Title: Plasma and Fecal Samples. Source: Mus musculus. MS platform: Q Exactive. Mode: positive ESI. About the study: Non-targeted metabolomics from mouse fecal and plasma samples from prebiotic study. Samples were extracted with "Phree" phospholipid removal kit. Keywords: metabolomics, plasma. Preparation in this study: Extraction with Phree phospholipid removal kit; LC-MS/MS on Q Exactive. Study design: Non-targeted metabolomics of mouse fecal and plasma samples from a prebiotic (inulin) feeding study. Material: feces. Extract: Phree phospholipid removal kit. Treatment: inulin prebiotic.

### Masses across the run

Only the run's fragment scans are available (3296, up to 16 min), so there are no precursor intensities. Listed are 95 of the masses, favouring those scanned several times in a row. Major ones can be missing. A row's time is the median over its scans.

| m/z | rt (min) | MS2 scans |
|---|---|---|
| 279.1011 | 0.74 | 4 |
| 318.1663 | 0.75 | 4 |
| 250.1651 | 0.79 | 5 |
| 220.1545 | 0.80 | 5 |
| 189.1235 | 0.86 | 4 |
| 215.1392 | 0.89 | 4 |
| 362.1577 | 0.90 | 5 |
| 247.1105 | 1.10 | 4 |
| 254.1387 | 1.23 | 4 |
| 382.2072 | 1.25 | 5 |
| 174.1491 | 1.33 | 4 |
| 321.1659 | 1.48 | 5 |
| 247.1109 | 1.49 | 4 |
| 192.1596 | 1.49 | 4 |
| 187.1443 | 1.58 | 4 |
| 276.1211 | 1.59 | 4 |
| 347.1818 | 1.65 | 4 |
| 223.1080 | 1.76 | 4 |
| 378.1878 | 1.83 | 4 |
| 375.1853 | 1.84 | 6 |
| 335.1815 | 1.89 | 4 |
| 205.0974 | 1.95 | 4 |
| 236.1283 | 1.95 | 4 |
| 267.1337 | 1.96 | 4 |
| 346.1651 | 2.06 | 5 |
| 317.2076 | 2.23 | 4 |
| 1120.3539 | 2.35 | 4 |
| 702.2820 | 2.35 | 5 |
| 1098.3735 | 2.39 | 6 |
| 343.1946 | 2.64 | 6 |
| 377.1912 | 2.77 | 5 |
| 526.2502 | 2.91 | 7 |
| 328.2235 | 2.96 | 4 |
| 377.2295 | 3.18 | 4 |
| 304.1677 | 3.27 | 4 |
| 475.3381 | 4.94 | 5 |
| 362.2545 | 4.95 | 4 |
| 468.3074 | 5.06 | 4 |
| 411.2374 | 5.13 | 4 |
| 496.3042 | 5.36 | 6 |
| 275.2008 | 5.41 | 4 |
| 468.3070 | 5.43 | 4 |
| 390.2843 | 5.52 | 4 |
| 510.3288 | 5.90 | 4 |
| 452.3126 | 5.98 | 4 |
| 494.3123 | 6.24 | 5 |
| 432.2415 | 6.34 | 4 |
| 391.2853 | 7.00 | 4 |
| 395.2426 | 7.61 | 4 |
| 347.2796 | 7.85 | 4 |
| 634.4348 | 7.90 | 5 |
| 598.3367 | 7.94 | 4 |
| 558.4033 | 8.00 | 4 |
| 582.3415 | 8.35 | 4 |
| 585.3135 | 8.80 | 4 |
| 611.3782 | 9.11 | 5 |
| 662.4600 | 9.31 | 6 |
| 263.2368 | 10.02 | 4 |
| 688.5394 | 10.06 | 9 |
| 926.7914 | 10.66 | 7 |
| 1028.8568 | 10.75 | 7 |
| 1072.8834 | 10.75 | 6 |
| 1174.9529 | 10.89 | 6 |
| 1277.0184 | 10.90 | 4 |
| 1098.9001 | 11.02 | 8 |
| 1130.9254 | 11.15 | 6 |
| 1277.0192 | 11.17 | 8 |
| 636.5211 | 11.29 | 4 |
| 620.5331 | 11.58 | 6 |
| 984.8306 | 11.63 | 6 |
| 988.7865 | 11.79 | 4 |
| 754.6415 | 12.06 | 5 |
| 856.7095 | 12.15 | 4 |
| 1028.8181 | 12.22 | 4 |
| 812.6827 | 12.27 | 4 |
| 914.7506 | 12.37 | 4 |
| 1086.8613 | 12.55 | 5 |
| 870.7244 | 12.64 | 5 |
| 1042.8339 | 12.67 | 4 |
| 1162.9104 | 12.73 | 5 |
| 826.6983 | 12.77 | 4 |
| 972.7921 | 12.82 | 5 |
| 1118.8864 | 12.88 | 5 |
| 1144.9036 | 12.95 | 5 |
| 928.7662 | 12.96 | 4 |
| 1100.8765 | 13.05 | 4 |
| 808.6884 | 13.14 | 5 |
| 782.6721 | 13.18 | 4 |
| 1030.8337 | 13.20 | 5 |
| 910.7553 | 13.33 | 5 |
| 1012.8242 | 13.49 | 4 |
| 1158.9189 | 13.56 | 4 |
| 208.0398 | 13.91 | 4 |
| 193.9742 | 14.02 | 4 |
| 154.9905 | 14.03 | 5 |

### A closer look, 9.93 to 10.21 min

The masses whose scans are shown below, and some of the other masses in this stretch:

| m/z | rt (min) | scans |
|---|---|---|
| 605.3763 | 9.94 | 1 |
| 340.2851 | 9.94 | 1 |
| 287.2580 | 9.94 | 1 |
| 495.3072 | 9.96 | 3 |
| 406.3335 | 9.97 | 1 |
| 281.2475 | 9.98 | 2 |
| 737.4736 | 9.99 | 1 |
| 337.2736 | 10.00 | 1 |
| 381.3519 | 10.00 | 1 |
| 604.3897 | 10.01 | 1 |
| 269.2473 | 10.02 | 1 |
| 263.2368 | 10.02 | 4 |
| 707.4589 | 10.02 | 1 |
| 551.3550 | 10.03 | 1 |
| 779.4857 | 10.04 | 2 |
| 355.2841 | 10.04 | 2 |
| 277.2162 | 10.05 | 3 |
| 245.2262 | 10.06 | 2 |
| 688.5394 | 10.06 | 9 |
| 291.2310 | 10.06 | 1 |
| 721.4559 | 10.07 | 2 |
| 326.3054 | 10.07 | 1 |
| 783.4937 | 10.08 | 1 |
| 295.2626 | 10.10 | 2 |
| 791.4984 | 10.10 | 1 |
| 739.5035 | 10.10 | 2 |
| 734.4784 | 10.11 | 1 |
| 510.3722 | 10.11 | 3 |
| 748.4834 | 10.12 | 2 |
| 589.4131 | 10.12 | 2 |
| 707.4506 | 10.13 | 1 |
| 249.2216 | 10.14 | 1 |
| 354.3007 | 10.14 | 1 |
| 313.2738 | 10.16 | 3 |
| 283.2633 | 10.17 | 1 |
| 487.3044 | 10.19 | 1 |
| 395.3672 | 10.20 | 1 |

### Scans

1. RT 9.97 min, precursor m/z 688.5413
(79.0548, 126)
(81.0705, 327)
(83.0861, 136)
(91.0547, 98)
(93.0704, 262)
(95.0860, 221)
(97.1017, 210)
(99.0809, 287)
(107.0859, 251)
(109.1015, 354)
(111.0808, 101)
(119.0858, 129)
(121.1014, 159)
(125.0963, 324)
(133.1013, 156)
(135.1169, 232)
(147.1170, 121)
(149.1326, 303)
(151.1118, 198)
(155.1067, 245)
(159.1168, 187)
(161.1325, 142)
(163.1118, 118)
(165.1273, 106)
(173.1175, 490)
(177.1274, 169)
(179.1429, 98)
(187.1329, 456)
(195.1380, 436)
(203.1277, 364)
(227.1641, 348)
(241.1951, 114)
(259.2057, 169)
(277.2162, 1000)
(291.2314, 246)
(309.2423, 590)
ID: Low-mass fragments fit 161.1325 C12H17+, 159.1168 C12H15+, 149.1326 C11H17+, 147.1170 C11H15+, 135.1169 C10H15+, 133.1013 C10H13+, 121.1014 C9H13+, 119.0858 C9H11+, 111.0808 C7H11O+, 109.1015 C8H13+, 107.0859 C8H11+, 99.0809 C6H11O+, 97.1017 C7H13+, 95.0860 C7H11+, 93.0704 C7H9+, 91.0547 C7H7+, 83.0861 C6H11+, 81.0705 C6H9+, 79.0548 C6H7+. Tentative formulas, best first: C42H75NO4P+, score 0.12. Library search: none.

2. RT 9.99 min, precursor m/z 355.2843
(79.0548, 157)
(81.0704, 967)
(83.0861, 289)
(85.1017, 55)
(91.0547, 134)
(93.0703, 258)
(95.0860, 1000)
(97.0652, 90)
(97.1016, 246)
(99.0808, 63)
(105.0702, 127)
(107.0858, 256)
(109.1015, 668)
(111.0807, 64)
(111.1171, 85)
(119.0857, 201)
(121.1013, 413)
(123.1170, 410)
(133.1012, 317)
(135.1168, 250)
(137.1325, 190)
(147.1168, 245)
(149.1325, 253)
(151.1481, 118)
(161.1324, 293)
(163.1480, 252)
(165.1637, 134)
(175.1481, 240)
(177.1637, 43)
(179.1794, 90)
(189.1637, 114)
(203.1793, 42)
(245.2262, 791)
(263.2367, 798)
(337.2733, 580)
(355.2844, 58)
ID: C21H39O4+; most likely C21H38O4 as [M+H]+. No structure assigned. (p = 0.96).
Peak formulas, by exact mass:
  355.2844 = C21H39O4+ (precursor)
  337.2733 = C21H37O3+ (H2O lost)
  263.2367 = C18H31O+ (C3H8O3 lost)
  245.2262 = C18H29+
  189.1637 = C14H21+
  179.1794 = C13H23+ (C8H16O4 lost)
  177.1637 = C13H21+ (C8H18O4 lost)
  175.1481 = C13H19+
  165.1637 = C12H21+ (C9H18O4 lost)
  163.1480 = C12H19+ (C9H20O4 lost)
  161.1324 = C12H17+
  151.1481 = C11H19+
  149.1325 = C11H17+
  147.1168 = C11H15+
  137.1325 = C10H17+
  135.1168 = C10H15+
  133.1012 = C10H13+
  123.1170 = C9H15+
  121.1013 = C9H13+
  119.0857 = C9H11+
  111.1171 = C8H15+
  111.0807 = C7H11O+
  109.1015 = C8H13+
  107.0858 = C8H11+
  105.0702 = C8H9+
  99.0808 = C6H11O+
  97.1016 = C7H13+
  97.0652 = C6H9O+
  95.0860 = C7H11+
  93.0703 = C7H9+
  91.0547 = C7H7+
  85.1017 = C6H13+
  83.0861 = C6H11+
  81.0704 = C6H9+
  79.0548 = C6H7+

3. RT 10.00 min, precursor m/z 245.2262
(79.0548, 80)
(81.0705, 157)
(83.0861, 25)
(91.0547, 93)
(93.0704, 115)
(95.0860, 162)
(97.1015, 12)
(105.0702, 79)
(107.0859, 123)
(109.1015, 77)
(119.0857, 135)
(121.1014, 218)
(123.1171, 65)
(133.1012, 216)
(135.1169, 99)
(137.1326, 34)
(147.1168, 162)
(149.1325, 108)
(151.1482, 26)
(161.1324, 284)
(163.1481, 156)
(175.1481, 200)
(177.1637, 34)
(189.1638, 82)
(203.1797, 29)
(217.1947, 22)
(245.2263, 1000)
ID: Ion formula C18H29+; adduct and structure open. (p = 1.00).
Peak formulas, by exact mass:
  245.2263 = C18H29+ (precursor)
  217.1947 = C16H25+ (C2H4 lost)
  203.1797 = C15H23+ (C3H6 lost)
  189.1638 = C14H21+ (C4H8 lost)
  177.1637 = C13H21+ (C5H8 lost)
  175.1481 = C13H19+ (C5H10 lost)
  163.1481 = C12H19+ (C6H10 lost)
  161.1324 = C12H17+ (C6H12 lost)
  151.1482 = C11H19+ (C7H10 lost)
  149.1325 = C11H17+ (C7H12 lost)
  147.1168 = C11H15+ (C7H14 lost)
  137.1326 = C10H17+ (C8H12 lost)
  135.1169 = C10H15+ (C8H14 lost)
  133.1012 = C10H13+ (C8H16 lost)
  123.1171 = C9H15+ (C9H14 lost)
  121.1014 = C9H13+ (C9H16 lost)
  119.0857 = C9H11+ (C9H18 lost)
  109.1015 = C8H13+ (C10H16 lost)
  107.0859 = C8H11+ (C10H18 lost)
  105.0702 = C8H9+ (C10H20 lost)
  97.1015 = C7H13+ (C11H16 lost)
  95.0860 = C7H11+ (C11H18 lost)
  93.0704 = C7H9+ (C11H20 lost)
  91.0547 = C7H7+ (C11H22 lost)
  83.0861 = C6H11+ (C12H18 lost)
  81.0705 = C6H9+ (C12H20 lost)
  79.0548 = C6H7+ (C12H22 lost)

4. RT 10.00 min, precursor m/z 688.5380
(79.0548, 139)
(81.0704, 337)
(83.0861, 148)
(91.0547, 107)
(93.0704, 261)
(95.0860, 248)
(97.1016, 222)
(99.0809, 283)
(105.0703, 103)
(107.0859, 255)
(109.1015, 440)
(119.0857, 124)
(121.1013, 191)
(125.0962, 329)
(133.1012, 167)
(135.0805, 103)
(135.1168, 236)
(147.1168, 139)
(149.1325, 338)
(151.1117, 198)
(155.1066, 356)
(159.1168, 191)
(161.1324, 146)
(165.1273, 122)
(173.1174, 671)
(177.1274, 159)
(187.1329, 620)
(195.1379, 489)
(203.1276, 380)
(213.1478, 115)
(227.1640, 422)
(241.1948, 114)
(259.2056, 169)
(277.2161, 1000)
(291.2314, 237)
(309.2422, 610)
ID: Low-mass fragments fit 161.1324 C12H17+, 159.1168 C12H15+, 149.1325 C11H17+, 147.1168 C11H15+, 135.1168 C10H15+, 133.1012 C10H13+, 121.1013 C9H13+, 119.0857 C9H11+, 109.1015 C8H13+, 107.0859 C8H11+, 105.0703 C8H9+, 99.0809 C6H11O+, 97.1016 C7H13+, 95.0860 C7H11+, 93.0704 C7H9+, 91.0547 C7H7+, 83.0861 C6H11+, 81.0704 C6H9+, 79.0548 C6H7+. Tentative formulas, best first: C38H74NO9+, score 0.35. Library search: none.

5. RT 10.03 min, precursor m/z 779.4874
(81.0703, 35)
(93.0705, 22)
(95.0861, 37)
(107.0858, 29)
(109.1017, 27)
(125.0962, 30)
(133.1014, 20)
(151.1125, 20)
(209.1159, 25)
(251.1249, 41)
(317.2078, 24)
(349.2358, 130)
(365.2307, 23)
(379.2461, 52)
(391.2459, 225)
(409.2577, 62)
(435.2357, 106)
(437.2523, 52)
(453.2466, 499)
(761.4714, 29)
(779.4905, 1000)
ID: Low-mass fragments fit 109.1017 C8H13+, 107.0858 C8H11+, 95.0861 C7H11+, 81.0703 C6H9+. No confident formula. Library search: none.

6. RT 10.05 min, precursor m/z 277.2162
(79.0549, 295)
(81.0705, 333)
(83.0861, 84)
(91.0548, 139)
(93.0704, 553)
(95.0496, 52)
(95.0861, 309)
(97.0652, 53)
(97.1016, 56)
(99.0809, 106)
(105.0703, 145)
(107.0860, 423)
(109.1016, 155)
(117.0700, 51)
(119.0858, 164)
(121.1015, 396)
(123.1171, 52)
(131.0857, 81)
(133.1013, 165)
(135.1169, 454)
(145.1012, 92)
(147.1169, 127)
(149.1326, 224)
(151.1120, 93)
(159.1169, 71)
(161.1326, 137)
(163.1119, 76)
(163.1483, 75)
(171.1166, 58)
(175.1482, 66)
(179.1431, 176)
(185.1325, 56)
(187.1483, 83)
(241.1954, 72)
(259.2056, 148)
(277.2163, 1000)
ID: Ion formula C18H29O2+; adduct and structure open. (p = 1.00).
Peak formulas, by exact mass:
  277.2163 = C18H29O2+ (precursor)
  259.2056 = C18H27O+ (H2O lost)
  241.1954 = C18H25+ (2 H2O lost)
  187.1483 = C14H19+ (C4H10O2 lost)
  179.1431 = C12H19O+ (C6H10O lost)
  175.1482 = C13H19+ (C5H10O2 lost)
  163.1483 = C12H19+ (C6H10O2 lost)
  163.1119 = C11H15O+ (C7H14O lost)
  161.1326 = C12H17+ (C6H12O2 lost)
  159.1169 = C12H15+ (C6H14O2 lost)
  151.1120 = C10H15O+ (C8H14O lost)
  149.1326 = C11H17+ (C7H12O2 lost)
  147.1169 = C11H15+ (C7H14O2 lost)
  145.1012 = C11H13+ (C7H16O2 lost)
  135.1169 = C10H15+ (C8H14O2 lost)
  133.1013 = C10H13+ (C8H16O2 lost)
  131.0857 = C10H11+ (C8H18O2 lost)
  123.1171 = C9H15+ (C9H14O2 lost)
  121.1015 = C9H13+ (C9H16O2 lost)
  119.0858 = C9H11+ (C9H18O2 lost)
  117.0700 = C9H9+ (C9H20O2 lost)
  109.1016 = C8H13+ (C10H16O2 lost)
  107.0860 = C8H11+ (C10H18O2 lost)
  105.0703 = C8H9+ (C10H20O2 lost)
  99.0809 = C6H11O+ (C12H18O lost)
  97.1016 = C7H13+ (C11H16O2 lost)
  97.0652 = C6H9O+ (C12H20O lost)
  95.0861 = C7H11+ (C11H18O2 lost)
  95.0496 = C6H7O+ (C12H22O lost)
  93.0704 = C7H9+ (C11H20O2 lost)
  91.0548 = C7H7+ (C11H22O2 lost)
  83.0861 = C6H11+ (C12H18O2 lost)
  81.0705 = C6H9+ (C12H20O2 lost)
  79.0549 = C6H7+ (C12H22O2 lost)

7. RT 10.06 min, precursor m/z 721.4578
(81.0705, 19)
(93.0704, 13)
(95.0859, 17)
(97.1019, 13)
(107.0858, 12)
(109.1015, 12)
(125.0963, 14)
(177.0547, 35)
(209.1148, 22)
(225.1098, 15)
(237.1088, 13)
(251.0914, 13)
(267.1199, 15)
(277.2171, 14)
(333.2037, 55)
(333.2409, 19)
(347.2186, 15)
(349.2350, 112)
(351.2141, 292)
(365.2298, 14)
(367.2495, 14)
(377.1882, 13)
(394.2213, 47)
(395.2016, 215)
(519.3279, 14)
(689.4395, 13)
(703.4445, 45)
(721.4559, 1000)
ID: Low-mass fragments fit 95.0859 C7H11+, 81.0705 C6H9+. No confident formula. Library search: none.

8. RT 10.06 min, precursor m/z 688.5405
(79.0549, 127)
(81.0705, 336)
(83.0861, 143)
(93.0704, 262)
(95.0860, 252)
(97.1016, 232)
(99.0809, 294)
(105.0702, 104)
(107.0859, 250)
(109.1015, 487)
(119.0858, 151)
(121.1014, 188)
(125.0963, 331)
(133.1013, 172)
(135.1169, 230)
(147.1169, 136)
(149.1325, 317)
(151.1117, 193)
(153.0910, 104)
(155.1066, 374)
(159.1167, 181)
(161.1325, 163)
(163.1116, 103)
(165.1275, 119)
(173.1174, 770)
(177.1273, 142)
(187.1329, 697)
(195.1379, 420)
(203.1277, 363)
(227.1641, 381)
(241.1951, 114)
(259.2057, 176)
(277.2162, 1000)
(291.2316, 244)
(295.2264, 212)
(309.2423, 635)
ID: Low-mass fragments fit 161.1325 C12H17+, 159.1167 C12H15+, 149.1325 C11H17+, 147.1169 C11H15+, 135.1169 C10H15+, 133.1013 C10H13+, 121.1014 C9H13+, 119.0858 C9H11+, 109.1015 C8H13+, 107.0859 C8H11+, 105.0702 C8H9+, 99.0809 C6H11O+, 97.1016 C7H13+, 95.0860 C7H11+, 93.0704 C7H9+, 83.0861 C6H11+, 81.0705 C6H9+, 79.0549 C6H7+. No confident formula. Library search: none.

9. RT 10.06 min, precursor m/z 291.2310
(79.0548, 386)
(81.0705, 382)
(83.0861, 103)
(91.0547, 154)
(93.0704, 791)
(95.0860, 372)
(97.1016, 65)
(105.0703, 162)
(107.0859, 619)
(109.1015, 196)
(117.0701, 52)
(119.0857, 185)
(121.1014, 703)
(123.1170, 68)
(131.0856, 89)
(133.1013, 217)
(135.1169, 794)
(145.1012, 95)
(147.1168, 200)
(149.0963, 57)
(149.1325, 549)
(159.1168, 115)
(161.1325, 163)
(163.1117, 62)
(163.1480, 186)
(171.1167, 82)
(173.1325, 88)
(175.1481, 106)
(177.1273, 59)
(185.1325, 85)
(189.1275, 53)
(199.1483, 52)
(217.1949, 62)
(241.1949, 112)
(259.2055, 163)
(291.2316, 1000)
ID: Ion formula C19H31O2+; adduct and structure open. (p = 1.00). Likely class: Fatty Acyls.
Peak formulas, by exact mass:
  291.2316 = C19H31O2+ (precursor)
  259.2055 = C18H27O+ (CH4O lost)
  241.1949 = C18H25+
  217.1949 = C16H25+ (C3H6O2 lost)
  189.1275 = C13H17O+ (C6H14O lost)
  177.1273 = C12H17O+ (C7H14O lost)
  175.1481 = C13H19+ (C6H12O2 lost)
  173.1325 = C13H17+ (C6H14O2 lost)
  163.1480 = C12H19+ (C7H12O2 lost)
  163.1117 = C11H15O+ (C8H16O lost)
  161.1325 = C12H17+ (C7H14O2 lost)
  159.1168 = C12H15+ (C7H16O2 lost)
  149.1325 = C11H17+ (C8H14O2 lost)
  149.0963 = C10H13O+ (C9H18O lost)
  147.1168 = C11H15+ (C8H16O2 lost)
  145.1012 = C11H13+ (C8H18O2 lost)
  135.1169 = C10H15+ (C9H16O2 lost)
  133.1013 = C10H13+ (C9H18O2 lost)
  131.0856 = C10H11+ (C9H20O2 lost)
  123.1170 = C9H15+ (C10H16O2 lost)
  121.1014 = C9H13+ (C10H18O2 lost)
  119.0857 = C9H11+ (C10H20O2 lost)
  117.0701 = C9H9+ (C10H22O2 lost)
  109.1015 = C8H13+ (C11H18O2 lost)
  107.0859 = C8H11+ (C11H20O2 lost)
  105.0703 = C8H9+ (C11H22O2 lost)
  97.1016 = C7H13+ (C12H18O2 lost)
  95.0860 = C7H11+ (C12H20O2 lost)
  93.0704 = C7H9+ (C12H22O2 lost)
  91.0547 = C7H7+
  83.0861 = C6H11+
  81.0705 = C6H9+
  79.0548 = C6H7+

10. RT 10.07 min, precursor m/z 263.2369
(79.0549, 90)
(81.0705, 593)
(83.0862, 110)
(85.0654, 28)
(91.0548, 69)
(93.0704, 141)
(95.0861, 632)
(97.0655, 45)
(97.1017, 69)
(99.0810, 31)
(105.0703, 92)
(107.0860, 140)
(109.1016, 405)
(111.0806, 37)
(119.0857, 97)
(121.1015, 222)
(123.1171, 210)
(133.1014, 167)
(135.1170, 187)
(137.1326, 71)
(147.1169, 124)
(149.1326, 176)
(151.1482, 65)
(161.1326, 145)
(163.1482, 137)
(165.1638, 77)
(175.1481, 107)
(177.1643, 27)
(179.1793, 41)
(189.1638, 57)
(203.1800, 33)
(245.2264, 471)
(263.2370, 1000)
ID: Ion formula C18H31O+; adduct and structure open. (p = 1.00). Likely class: Fatty Acyls. May be an in-source fragment.
Peak formulas, by exact mass:
  263.2370 = C18H31O+ (precursor)
  245.2264 = C18H29+ (H2O lost)
  203.1800 = C15H23+ (C3H8O lost)
  189.1638 = C14H21+ (C4H10O lost)
  179.1793 = C13H23+ (C5H8O lost)
  177.1643 = C13H21+ (C5H10O lost)
  175.1481 = C13H19+ (C5H12O lost)
  165.1638 = C12H21+ (C6H10O lost)
  163.1482 = C12H19+ (C6H12O lost)
  161.1326 = C12H17+ (C6H14O lost)
  151.1482 = C11H19+ (C7H12O lost)
  149.1326 = C11H17+ (C7H14O lost)
  147.1169 = C11H15+ (C7H16O lost)
  137.1326 = C10H17+ (C8H14O lost)
  135.1170 = C10H15+ (C8H16O lost)
  133.1014 = C10H13+ (C8H18O lost)
  123.1171 = C9H15+ (C9H16O lost)
  121.1015 = C9H13+ (C9H18O lost)
  119.0857 = C9H11+ (C9H20O lost)
  111.0806 = C7H11O+ (C11H20 lost)
  109.1016 = C8H13+ (C10H18O lost)
  107.0860 = C8H11+ (C10H20O lost)
  105.0703 = C8H9+ (C10H22O lost)
  99.0810 = C6H11O+ (C12H20 lost)
  97.1017 = C7H13+ (C11H18O lost)
  97.0655 = C6H9O+ (C12H22 lost)
  95.0861 = C7H11+ (C11H20O lost)
  93.0704 = C7H9+ (C11H22O lost)
  91.0548 = C7H7+ (C11H24O lost)
  85.0654 = C5H9O+ (C13H22 lost)
  83.0862 = C6H11+ (C12H20O lost)
  81.0705 = C6H9+ (C12H22O lost)
  79.0549 = C6H7+ (C12H24O lost)

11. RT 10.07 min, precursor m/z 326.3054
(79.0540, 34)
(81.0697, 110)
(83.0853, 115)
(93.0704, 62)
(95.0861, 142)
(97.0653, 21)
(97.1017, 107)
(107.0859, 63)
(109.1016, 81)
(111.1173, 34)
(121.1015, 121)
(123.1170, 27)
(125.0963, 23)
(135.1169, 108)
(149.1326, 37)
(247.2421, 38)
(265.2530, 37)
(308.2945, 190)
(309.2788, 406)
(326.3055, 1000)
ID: Tentatively the lipid NAE 18:1 (C20H39NO2, [M+H]+). (p = 0.53).
Peak formulas, by exact mass:
  326.3055 = C20H40NO2+ (precursor)
  309.2788 = C20H37O2+ (NH3 lost)
  308.2945 = C20H38NO+ (H2O lost)
  265.2530 = C18H33O+ (C2H7NO lost)
  247.2421 = C18H31+
  149.1326 = C11H17+
  135.1169 = C10H15+
  125.0963 = C8H13O+
  123.1170 = C9H15+
  121.1015 = C9H13+
  111.1173 = C8H15+
  109.1016 = C8H13+
  107.0859 = C8H11+
  97.1017 = C7H13+
  97.0653 = C6H9O+
  95.0861 = C7H11+
  93.0704 = C7H9+
  83.0853 = C6H11+
  81.0697 = C6H9+
  79.0540 = C6H7+

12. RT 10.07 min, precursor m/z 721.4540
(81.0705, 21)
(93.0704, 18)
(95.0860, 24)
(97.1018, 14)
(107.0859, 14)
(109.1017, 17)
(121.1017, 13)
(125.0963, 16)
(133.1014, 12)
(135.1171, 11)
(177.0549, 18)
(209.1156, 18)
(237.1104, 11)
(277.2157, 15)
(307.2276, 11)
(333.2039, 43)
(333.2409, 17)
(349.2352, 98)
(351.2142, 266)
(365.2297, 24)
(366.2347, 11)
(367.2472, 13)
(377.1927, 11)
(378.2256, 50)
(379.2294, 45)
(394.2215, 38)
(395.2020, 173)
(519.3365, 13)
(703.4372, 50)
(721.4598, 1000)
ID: Low-mass fragments fit 125.0963 C8H13O+, 121.1017 C9H13+, 109.1017 C8H13+, 107.0859 C8H11+, 97.1018 C7H13+, 95.0860 C7H11+, 93.0704 C7H9+, 81.0705 C6H9+. No confident formula. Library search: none.

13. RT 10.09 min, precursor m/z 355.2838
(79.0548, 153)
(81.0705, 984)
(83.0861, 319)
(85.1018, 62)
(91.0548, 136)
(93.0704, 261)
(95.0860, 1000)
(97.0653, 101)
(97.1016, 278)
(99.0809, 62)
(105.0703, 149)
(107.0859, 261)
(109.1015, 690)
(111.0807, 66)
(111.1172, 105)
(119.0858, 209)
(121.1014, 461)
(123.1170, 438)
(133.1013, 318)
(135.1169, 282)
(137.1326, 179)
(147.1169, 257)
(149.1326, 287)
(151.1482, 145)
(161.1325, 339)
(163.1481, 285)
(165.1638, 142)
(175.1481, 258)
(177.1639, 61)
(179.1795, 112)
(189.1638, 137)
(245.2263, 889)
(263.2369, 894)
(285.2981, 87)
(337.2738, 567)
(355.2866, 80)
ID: C21H39O4+; most likely C21H38O4 as [M+H]+. No structure assigned. (p = 0.95).
Peak formulas, by exact mass:
  355.2866 = C21H39O4+ (precursor)
  337.2738 = C21H37O3+ (H2O lost)
  263.2369 = C18H31O+ (C3H8O3 lost)
  245.2263 = C18H29+
  189.1638 = C14H21+
  179.1795 = C13H23+ (C8H16O4 lost)
  177.1639 = C13H21+ (C8H18O4 lost)
  175.1481 = C13H19+
  165.1638 = C12H21+ (C9H18O4 lost)
  163.1481 = C12H19+ (C9H20O4 lost)
  161.1325 = C12H17+
  151.1482 = C11H19+
  149.1326 = C11H17+
  147.1169 = C11H15+
  137.1326 = C10H17+
  135.1169 = C10H15+
  133.1013 = C10H13+
  123.1170 = C9H15+
  121.1014 = C9H13+
  119.0858 = C9H11+
  111.1172 = C8H15+
  111.0807 = C7H11O+
  109.1015 = C8H13+
  107.0859 = C8H11+
  105.0703 = C8H9+
  99.0809 = C6H11O+
  97.1016 = C7H13+
  97.0653 = C6H9O+
  95.0860 = C7H11+
  93.0704 = C7H9+
  91.0548 = C7H7+
  85.1018 = C6H13+
  83.0861 = C6H11+
  81.0705 = C6H9+
  79.0548 = C6H7+

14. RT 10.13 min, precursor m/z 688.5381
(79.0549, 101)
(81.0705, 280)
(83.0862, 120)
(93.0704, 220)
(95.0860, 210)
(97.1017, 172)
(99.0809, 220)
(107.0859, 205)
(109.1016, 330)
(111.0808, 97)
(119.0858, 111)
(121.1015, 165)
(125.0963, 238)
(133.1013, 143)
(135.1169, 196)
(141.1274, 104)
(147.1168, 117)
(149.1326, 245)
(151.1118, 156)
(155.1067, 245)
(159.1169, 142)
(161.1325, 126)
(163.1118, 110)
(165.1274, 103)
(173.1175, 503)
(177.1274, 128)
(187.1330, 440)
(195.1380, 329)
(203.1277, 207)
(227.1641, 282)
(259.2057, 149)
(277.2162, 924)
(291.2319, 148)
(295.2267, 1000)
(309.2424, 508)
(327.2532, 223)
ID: Low-mass fragments fit 161.1325 C12H17+, 159.1169 C12H15+, 149.1326 C11H17+, 147.1168 C11H15+, 135.1169 C10H15+, 133.1013 C10H13+, 121.1015 C9H13+, 119.0858 C9H11+, 111.0808 C7H11O+, 109.1016 C8H13+, 107.0859 C8H11+, 99.0809 C6H11O+, 97.1017 C7H13+, 95.0860 C7H11+, 93.0704 C7H9+, 83.0862 C6H11+, 81.0705 C6H9+, 79.0549 C6H7+. Tentative formulas, best first: C38H74NO9+, score 0.33. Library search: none.

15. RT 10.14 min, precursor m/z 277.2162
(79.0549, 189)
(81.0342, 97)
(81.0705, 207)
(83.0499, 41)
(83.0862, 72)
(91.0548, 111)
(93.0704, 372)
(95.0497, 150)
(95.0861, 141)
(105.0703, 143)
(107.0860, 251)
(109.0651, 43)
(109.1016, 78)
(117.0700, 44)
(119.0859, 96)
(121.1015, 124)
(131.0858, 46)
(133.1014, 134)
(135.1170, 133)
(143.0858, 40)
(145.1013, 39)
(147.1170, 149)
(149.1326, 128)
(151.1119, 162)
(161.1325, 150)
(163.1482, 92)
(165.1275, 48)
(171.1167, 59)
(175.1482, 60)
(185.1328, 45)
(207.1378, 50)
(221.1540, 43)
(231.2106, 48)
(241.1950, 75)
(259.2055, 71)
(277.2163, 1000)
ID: Ion formula C18H29O2+; adduct and structure open. (p = 1.00).
Peak formulas, by exact mass:
  277.2163 = C18H29O2+ (precursor)
  259.2055 = C18H27O+ (H2O lost)
  241.1950 = C18H25+ (2 H2O lost)
  231.2106 = C17H27+ (CH2O2 lost)
  221.1540 = C14H21O2+ (C4H8 lost)
  207.1378 = C13H19O2+ (C5H10 lost)
  175.1482 = C13H19+ (C5H10O2 lost)
  165.1275 = C11H17O+ (C7H12O lost)
  163.1482 = C12H19+ (C6H10O2 lost)
  161.1325 = C12H17+ (C6H12O2 lost)
  151.1119 = C10H15O+ (C8H14O lost)
  149.1326 = C11H17+ (C7H12O2 lost)
  147.1170 = C11H15+ (C7H14O2 lost)
  145.1013 = C11H13+ (C7H16O2 lost)
  143.0858 = C11H11+
  135.1170 = C10H15+ (C8H14O2 lost)
  133.1014 = C10H13+ (C8H16O2 lost)
  131.0858 = C10H11+ (C8H18O2 lost)
  121.1015 = C9H13+ (C9H16O2 lost)
  119.0859 = C9H11+ (C9H18O2 lost)
  117.0700 = C9H9+ (C9H20O2 lost)
  109.1016 = C8H13+ (C10H16O2 lost)
  109.0651 = C7H9O+ (C11H20O lost)
  107.0860 = C8H11+ (C10H18O2 lost)
  105.0703 = C8H9+ (C10H20O2 lost)
  95.0861 = C7H11+ (C11H18O2 lost)
  95.0497 = C6H7O+ (C12H22O lost)
  93.0704 = C7H9+ (C11H20O2 lost)
  91.0548 = C7H7+ (C11H22O2 lost)
  83.0862 = C6H11+ (C12H18O2 lost)
  83.0499 = C5H7O+ (C13H22O lost)
  81.0705 = C6H9+ (C12H20O2 lost)
  81.0342 = C5H5O+ (C13H24O lost)
  79.0549 = C6H7+ (C12H22O2 lost)

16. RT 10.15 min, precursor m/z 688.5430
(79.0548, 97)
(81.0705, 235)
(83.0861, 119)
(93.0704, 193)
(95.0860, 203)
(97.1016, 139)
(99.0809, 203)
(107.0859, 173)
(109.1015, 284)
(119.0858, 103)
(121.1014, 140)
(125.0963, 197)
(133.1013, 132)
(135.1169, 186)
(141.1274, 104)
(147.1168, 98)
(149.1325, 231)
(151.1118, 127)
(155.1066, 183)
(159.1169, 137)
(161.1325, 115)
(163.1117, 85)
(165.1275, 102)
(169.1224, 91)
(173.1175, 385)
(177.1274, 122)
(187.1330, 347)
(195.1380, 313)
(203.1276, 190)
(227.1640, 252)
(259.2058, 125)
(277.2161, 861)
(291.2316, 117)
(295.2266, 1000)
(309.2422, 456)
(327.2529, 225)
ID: Low-mass fragments fit 161.1325 C12H17+, 159.1169 C12H15+, 149.1325 C11H17+, 147.1168 C11H15+, 135.1169 C10H15+, 133.1013 C10H13+, 121.1014 C9H13+, 119.0858 C9H11+, 109.1015 C8H13+, 107.0859 C8H11+, 99.0809 C6H11O+, 97.1016 C7H13+, 95.0860 C7H11+, 93.0704 C7H9+, 83.0861 C6H11+, 81.0705 C6H9+, 79.0548 C6H7+. Tentative formulas, best first: C42H75NO4P+, score 0.22. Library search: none.

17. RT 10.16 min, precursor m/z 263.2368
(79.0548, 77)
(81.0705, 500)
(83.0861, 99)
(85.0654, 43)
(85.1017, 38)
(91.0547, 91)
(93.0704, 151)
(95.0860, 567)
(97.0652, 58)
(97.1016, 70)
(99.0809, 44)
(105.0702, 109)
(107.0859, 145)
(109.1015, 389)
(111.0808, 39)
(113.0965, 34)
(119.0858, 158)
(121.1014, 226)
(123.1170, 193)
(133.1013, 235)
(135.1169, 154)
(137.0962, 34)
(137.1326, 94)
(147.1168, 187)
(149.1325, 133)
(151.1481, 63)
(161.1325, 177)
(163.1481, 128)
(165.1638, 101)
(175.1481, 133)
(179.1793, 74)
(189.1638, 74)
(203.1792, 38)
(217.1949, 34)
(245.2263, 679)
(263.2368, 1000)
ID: Ion formula C18H31O+; adduct and structure open. (p = 1.00). Likely class: Fatty Acyls. May be an in-source fragment.
Peak formulas, by exact mass:
  263.2368 = C18H31O+ (precursor)
  245.2263 = C18H29+ (H2O lost)
  217.1949 = C16H25+ (C2H6O lost)
  203.1792 = C15H23+ (C3H8O lost)
  189.1638 = C14H21+ (C4H10O lost)
  179.1793 = C13H23+ (C5H8O lost)
  175.1481 = C13H19+ (C5H12O lost)
  165.1638 = C12H21+ (C6H10O lost)
  163.1481 = C12H19+ (C6H12O lost)
  161.1325 = C12H17+ (C6H14O lost)
  151.1481 = C11H19+ (C7H12O lost)
  149.1325 = C11H17+ (C7H14O lost)
  147.1168 = C11H15+ (C7H16O lost)
  137.1326 = C10H17+ (C8H14O lost)
  137.0962 = C9H13O+ (C9H18 lost)
  135.1169 = C10H15+ (C8H16O lost)
  133.1013 = C10H13+ (C8H18O lost)
  123.1170 = C9H15+ (C9H16O lost)
  121.1014 = C9H13+ (C9H18O lost)
  119.0858 = C9H11+ (C9H20O lost)
  113.0965 = C7H13O+ (C11H18 lost)
  111.0808 = C7H11O+ (C11H20 lost)
  109.1015 = C8H13+ (C10H18O lost)
  107.0859 = C8H11+ (C10H20O lost)
  105.0702 = C8H9+ (C10H22O lost)
  99.0809 = C6H11O+ (C12H20 lost)
  97.1016 = C7H13+ (C11H18O lost)
  97.0652 = C6H9O+ (C12H22 lost)
  95.0860 = C7H11+ (C11H20O lost)
  93.0704 = C7H9+ (C11H22O lost)
  91.0547 = C7H7+ (C11H24O lost)
  85.1017 = C6H13+ (C12H18O lost)
  85.0654 = C5H9O+ (C13H22 lost)
  83.0861 = C6H11+ (C12H20O lost)
  81.0705 = C6H9+ (C12H22O lost)
  79.0548 = C6H7+ (C12H24O lost)

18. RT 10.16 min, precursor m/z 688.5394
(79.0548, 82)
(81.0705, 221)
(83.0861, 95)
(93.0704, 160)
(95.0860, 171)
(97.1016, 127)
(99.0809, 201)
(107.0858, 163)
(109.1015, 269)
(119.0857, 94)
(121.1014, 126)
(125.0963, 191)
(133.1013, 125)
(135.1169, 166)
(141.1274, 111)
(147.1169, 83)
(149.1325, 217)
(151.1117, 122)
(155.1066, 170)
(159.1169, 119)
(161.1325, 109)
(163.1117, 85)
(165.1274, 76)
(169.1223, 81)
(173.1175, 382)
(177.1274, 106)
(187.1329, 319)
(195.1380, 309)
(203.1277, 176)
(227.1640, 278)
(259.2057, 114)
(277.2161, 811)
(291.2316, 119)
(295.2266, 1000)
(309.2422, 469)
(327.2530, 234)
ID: Low-mass fragments fit 161.1325 C12H17+, 159.1169 C12H15+, 149.1325 C11H17+, 147.1169 C11H15+, 135.1169 C10H15+, 133.1013 C10H13+, 121.1014 C9H13+, 119.0857 C9H11+, 109.1015 C8H13+, 107.0858 C8H11+, 99.0809 C6H11O+, 97.1016 C7H13+, 95.0860 C7H11+, 93.0704 C7H9+, 83.0861 C6H11+, 81.0705 C6H9+, 79.0548 C6H7+. Tentative formulas, best first: C38H74NO9+, score 0.18. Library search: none.

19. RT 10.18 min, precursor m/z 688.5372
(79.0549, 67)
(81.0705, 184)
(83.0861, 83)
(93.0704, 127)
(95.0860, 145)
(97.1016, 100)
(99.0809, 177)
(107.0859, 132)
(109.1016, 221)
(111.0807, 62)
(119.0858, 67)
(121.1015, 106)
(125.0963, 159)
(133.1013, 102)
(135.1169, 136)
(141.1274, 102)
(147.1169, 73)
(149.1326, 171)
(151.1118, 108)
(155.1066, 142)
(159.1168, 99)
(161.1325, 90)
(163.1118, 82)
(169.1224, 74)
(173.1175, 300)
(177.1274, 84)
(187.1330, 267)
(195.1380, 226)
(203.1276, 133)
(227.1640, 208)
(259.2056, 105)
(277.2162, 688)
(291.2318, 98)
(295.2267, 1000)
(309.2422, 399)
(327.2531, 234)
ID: Tentative formulas, best first: C38H74NO9+, score 0.74. If right, neutral C38H73NO9, [M+H]+. If C38H74NO9+: assigned product ions: 327.2531 C19H35O4+, 309.2422 C19H33O3+, 295.2267 C18H31O3+, 291.2318 C19H31O2+, 277.2162 C18H29O2+, 259.2056 C18H27O+, 227.1640 C13H23O3+, 203.1276 C10H19O4+, 195.1380 C12H19O2+, 187.1330 C10H19O3+, 177.1274 C12H17O+, 173.1175 C9H17O3+, 169.1224 C10H17O2+, 163.1118 C11H15O+, 161.1325 C12H17+, 159.1168 C12H15+, 155.1066 C9H15O2+, 151.1118 C10H15O+, 149.1326 C11H17+, 147.1169 C11H15+, 141.1274 C9H17O+, 135.1169 C10H15+, 133.1013 C10H13+, 125.0963 C8H13O+, 121.1015 C9H13+, 119.0858 C9H11+, 111.0807 C7H11O+, 109.1016 C8H13+, 107.0859 C8H11+, 99.0809 C6H11O+, 97.1016 C7H13+, 95.0860 C7H11+, 93.0704 C7H9+, 83.0861 C6H11+, 81.0705 C6H9+, 79.0549 C6H7+. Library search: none.

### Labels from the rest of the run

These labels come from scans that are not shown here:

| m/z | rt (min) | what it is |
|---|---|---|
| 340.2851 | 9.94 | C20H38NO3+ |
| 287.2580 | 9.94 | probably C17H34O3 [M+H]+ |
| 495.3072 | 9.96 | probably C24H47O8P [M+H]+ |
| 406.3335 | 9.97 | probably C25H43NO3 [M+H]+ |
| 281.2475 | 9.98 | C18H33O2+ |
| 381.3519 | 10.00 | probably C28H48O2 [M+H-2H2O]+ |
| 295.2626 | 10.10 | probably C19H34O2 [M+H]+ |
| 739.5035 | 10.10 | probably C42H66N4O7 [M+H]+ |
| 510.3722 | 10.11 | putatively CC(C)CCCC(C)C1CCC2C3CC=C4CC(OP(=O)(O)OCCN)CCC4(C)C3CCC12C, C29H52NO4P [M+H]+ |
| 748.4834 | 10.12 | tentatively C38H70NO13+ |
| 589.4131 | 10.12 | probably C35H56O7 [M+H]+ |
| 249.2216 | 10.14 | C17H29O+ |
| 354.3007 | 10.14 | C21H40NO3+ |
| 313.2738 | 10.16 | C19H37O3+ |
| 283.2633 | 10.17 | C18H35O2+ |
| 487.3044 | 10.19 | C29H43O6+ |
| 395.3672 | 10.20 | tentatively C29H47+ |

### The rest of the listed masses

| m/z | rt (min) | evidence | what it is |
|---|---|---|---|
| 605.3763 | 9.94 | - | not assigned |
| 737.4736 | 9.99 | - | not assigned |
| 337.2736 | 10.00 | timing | probably [M+H-H2O]+ of the molecule that gives 355.2841 (C21H38O4) |
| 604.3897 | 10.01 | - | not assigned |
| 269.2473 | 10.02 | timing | probably [M+H-H2O]+ of the molecule that gives 287.2580 (C17H34O3) |
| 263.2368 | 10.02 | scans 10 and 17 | C18H31O+ |
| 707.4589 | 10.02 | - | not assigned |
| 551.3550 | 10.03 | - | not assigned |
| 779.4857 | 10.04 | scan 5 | not assigned |
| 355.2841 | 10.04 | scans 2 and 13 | probably C21H38O4 [M+H]+ |
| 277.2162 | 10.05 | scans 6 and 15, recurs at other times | C18H29O2+ (perhaps background, or a peak's tail) |
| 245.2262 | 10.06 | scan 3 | C18H29+ |
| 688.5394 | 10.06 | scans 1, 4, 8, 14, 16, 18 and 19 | not assigned |
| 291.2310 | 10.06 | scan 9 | C19H31O2+ |
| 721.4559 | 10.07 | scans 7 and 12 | not assigned |
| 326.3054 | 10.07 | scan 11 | tentatively NAE 18:1, C20H39NO2 [M+H]+ |
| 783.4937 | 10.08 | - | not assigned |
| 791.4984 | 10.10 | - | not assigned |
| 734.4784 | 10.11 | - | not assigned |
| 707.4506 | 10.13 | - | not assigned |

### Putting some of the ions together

- At 9.94 min, 2 masses probably come from one molecule, C17H34O3: 287.2580 [M+H]+ and 269.2473 [M+H-H2O]+.
- At 10.04 min, 2 masses probably come from one molecule, C21H38O4: 355.2841 [M+H]+ and 337.2736 [M+H-H2O]+.